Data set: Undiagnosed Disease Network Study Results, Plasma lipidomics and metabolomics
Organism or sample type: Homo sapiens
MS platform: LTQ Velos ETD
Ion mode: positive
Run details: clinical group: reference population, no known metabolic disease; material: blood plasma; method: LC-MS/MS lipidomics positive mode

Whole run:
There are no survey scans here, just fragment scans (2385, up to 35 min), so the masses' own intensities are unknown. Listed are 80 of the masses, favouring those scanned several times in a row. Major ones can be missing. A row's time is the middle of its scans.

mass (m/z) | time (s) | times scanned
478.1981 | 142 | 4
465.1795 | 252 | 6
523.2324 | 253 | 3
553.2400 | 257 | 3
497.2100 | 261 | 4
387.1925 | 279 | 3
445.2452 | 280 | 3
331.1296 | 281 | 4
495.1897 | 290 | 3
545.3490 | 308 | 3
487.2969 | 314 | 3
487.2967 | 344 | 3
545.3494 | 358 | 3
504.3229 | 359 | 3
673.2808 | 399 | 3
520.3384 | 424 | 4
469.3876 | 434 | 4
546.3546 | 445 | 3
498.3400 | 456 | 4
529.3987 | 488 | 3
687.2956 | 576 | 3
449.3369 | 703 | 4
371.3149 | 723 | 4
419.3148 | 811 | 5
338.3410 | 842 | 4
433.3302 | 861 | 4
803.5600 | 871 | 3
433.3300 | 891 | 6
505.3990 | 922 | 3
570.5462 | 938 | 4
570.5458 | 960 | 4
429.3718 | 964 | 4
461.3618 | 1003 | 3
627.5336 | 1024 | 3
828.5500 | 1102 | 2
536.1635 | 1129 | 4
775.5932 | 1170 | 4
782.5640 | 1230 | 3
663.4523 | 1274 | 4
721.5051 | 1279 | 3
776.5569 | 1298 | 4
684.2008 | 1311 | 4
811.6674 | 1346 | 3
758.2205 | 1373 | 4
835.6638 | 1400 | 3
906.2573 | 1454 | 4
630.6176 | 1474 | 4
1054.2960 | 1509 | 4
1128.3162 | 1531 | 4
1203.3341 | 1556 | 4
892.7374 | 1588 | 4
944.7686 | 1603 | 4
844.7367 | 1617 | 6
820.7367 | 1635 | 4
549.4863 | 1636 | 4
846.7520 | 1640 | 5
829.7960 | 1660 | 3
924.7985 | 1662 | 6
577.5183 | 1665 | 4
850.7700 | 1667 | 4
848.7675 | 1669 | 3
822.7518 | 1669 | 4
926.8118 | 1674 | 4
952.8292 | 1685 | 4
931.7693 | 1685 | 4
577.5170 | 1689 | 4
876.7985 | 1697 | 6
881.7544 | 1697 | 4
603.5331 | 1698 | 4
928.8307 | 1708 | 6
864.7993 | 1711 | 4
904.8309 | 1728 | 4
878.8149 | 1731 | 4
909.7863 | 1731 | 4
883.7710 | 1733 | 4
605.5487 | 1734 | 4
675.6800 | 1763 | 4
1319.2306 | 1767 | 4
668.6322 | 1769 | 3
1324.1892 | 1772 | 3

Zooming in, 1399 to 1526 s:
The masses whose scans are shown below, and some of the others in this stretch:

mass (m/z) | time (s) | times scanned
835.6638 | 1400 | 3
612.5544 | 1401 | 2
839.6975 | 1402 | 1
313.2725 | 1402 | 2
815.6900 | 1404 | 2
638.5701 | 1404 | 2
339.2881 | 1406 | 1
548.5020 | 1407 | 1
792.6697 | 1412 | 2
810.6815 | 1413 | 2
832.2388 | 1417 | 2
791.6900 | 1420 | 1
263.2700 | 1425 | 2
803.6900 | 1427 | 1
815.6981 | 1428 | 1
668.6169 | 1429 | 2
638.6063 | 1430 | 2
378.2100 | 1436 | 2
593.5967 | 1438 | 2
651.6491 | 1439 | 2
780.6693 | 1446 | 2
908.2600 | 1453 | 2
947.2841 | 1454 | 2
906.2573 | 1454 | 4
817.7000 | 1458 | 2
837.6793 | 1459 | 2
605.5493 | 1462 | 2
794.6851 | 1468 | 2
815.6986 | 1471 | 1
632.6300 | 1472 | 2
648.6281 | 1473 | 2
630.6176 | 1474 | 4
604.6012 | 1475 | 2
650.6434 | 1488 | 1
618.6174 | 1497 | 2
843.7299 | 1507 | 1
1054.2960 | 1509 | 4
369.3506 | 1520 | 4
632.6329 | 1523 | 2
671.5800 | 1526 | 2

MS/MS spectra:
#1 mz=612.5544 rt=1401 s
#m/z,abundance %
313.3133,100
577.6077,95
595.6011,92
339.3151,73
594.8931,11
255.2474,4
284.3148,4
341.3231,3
Ion formula probably C37H74NO5+. Much of the strong signal is not assigned to this ion.

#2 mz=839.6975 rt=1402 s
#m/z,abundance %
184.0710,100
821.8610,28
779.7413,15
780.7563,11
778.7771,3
The ion is C49H96N2O6P+. This scan alone may not settle the call. Much of the strong signal is not assigned to this ion.

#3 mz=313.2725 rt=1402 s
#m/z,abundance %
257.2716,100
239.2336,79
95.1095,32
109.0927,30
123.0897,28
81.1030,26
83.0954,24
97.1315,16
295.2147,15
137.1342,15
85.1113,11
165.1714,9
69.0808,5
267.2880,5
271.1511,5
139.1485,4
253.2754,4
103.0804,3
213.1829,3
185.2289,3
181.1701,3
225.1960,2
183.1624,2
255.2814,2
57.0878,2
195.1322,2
The ion is C19H37O3+. This scan alone may not settle the call.

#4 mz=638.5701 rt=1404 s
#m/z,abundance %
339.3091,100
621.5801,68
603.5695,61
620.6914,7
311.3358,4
Reads as inorganic or metal-containing ion.

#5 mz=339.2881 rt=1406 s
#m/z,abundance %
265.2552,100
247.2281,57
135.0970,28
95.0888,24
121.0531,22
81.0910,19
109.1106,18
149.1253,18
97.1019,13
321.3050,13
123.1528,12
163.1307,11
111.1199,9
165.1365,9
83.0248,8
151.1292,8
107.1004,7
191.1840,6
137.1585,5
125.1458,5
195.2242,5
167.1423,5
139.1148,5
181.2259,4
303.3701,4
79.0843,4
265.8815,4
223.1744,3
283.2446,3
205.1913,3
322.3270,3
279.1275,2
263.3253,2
Ion formula probably C21H39O3+. This scan alone may not settle the call.

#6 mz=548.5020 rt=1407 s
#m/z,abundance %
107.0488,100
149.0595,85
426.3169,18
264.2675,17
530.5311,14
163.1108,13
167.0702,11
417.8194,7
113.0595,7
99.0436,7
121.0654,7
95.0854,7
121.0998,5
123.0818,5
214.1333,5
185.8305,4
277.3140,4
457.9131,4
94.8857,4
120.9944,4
Likely Irganox 1076, CCCCCCCCCCCCCCCCCCOC(=O)CCc1cc(C(C)(C)C)c(O)c(C(C)(C)C)c1 or a close isomer (C35H62O3, [M+NH4]+).
Ranked candidates for C35H62O3 [M+NH4]+:
- Irganox 1076, CCCCCCCCCCCCCCCCCCOC(=O)CCc1cc(C(C)(C)C)c(O)c(C(C)(C)C)c1 38%
- docosyl 3-(3-tert-butyl-4-hydroxyphenyl)propanoate, CCCCCCCCCCCCCCCCCCCCCCOC(=O)CCc1ccc(O)c(C(C)(C)C)c1 13%
- hexacosyl 3-(4-hydroxyphenyl)propanoate, CCCCCCCCCCCCCCCCCCCCCCCCCCOC(=O)CCc1ccc(O)cc1 7%
- CCCCCCCCCCCCCCC(CCC)OC(=O)CCc1cc(C(C)(C)C)c(O)c(C(C)(C)C)c1 4%
- CCCCCCCCCCCC(CCCCCC)OC(=O)CCc1cc(C(C)(C)C)c(O)c(C(C)(C)C)c1 4%
- not listed 34%
Assigned peaks:
- 95.0854 C7H11+
- 99.0436 C5H7O2+
- 107.0488 C7H7O+
- 113.0595 C6H9O2+
- 121.0654 C8H9O+
- 149.0595 C9H9O2+
- 163.1108 C11H15O+
- 167.0702 C9H11O3+
- 264.2675 C18H34N+

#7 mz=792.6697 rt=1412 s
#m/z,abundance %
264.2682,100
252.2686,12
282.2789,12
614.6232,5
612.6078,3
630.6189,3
Likely the lipid HexCer 42:2;O2 (C48H91NO8, [M+H-H2O]+).
Assigned peaks:
- 252.2686 C17H34N+
- 264.2682 C18H34N+
- 282.2789 C18H36NO+
- 614.6232 C42H80NO+

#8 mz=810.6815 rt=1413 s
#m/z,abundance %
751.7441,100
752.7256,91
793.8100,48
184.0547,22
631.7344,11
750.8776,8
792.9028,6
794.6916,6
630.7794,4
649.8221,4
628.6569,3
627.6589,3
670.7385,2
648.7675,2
The ion is C48H92NO8+. This scan alone may not settle the call. Much of the strong signal is not assigned to this ion.

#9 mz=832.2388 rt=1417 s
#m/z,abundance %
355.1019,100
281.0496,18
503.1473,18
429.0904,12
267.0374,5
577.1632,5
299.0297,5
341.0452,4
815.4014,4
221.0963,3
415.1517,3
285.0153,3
Reads as siloxane background ion. This scan alone may not settle the call.

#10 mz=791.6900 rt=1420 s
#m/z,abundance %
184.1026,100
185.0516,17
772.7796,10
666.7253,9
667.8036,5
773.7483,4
Ion formula probably C45H94N2O6P+. The selected precursor is its M+2 isotope peak.

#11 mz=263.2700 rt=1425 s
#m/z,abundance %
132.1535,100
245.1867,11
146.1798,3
Ion formula probably C14H35N2O2+. This scan alone may not settle the call. Much of the strong signal is not assigned to this ion.

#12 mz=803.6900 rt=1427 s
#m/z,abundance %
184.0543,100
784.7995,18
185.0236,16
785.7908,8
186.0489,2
Ion formula probably C46H94N2O6P+. The selected precursor is its M+2 isotope peak.

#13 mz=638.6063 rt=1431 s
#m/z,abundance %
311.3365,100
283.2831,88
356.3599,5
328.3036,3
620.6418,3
Ion formula probably C40H80NO4+. This scan alone may not settle the call. Much of the strong signal is not assigned to this ion.

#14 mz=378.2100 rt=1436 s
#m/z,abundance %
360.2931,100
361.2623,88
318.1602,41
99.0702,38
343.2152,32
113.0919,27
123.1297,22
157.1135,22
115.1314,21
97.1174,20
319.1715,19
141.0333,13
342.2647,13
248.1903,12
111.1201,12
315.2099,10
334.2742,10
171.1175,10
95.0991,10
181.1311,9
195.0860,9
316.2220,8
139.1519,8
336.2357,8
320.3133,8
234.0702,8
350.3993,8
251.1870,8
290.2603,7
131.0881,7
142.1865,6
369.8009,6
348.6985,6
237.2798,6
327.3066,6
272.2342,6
Ion formula probably C17H32NO8+. This scan alone may not settle the call.

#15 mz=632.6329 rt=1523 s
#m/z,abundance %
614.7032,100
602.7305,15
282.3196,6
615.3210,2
Ion formula probably C42H82NO2+. This scan alone may not settle the call. Much of the strong signal is not assigned to this ion.

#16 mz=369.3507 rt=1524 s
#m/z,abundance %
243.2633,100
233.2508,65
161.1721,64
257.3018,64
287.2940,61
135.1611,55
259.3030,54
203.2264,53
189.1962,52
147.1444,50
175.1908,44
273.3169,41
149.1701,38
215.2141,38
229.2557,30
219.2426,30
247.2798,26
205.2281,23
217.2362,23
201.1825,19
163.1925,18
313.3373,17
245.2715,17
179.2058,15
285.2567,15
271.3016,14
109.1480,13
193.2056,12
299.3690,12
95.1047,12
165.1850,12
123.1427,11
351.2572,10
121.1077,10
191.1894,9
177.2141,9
The ion is C27H45+. This scan alone may not settle the call. Much of the strong signal is not assigned to this ion.

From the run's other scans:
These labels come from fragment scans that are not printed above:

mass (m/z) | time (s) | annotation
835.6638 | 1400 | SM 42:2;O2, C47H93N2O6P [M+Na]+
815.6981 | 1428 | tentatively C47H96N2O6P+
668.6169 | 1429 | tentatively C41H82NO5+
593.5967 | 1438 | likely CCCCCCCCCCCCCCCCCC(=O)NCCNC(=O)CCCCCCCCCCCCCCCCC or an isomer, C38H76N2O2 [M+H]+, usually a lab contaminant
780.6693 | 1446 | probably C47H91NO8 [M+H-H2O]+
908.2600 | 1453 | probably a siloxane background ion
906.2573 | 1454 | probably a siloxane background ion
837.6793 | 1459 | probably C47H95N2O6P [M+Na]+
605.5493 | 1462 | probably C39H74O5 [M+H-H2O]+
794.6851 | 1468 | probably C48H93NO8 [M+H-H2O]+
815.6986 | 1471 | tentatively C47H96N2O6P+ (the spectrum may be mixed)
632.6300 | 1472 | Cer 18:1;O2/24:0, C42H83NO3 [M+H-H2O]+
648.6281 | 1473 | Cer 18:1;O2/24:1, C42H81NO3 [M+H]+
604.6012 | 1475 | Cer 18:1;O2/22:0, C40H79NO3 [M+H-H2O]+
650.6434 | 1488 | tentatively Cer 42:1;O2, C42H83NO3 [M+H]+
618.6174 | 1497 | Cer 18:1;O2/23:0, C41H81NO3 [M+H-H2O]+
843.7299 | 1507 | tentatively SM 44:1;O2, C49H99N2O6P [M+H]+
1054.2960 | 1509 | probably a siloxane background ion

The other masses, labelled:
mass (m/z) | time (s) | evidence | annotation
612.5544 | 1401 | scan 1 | tentatively C37H74NO5+ (the spectrum may be mixed)
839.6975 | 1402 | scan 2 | probably C49H96N2O6P+ (the spectrum may be mixed)
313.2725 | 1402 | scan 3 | probably C19H37O3+
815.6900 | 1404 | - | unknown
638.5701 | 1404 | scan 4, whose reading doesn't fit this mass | unknown
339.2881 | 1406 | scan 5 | tentatively C21H39O3+
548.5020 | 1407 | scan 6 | likely Irganox 1076 or an isomer, C35H62O3 [M+NH4]+, usually a lab contaminant
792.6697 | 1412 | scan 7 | likely HexCer 42:2;O2, C48H91NO8 [M+H-H2O]+
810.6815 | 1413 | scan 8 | probably C48H92NO8+ (the spectrum may be mixed)
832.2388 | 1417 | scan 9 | probably a siloxane background ion
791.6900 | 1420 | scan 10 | perhaps an isotope peak of C45H94N2O6P+
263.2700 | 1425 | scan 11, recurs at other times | tentatively C14H35N2O2+ (the spectrum may be mixed) (perhaps background, or a peak's tail)
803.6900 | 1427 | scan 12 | perhaps an isotope peak of C46H94N2O6P+
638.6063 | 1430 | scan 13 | tentatively C40H80NO4+ (the spectrum may be mixed)
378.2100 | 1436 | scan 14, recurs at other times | tentatively C17H32NO8+ (perhaps background, or a peak's tail)
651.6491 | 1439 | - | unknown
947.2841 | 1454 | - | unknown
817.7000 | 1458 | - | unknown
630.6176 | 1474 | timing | probably [M+H-H2O]+ of the molecule that gives 648.6281 (Cer 18:1;O2/24:1)
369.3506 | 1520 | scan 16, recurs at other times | probably C27H45+ (the spectrum may be mixed) (perhaps background, or a peak's tail)
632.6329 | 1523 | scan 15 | tentatively C42H82NO2+ (the spectrum may be mixed)
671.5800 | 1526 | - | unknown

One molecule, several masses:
- At 1473 s, 2 masses probably come from one molecule, Cer 18:1;O2/24:1 (C42H81NO3): 648.6281 [M+H]+ and 630.6176 [M+H-H2O]+.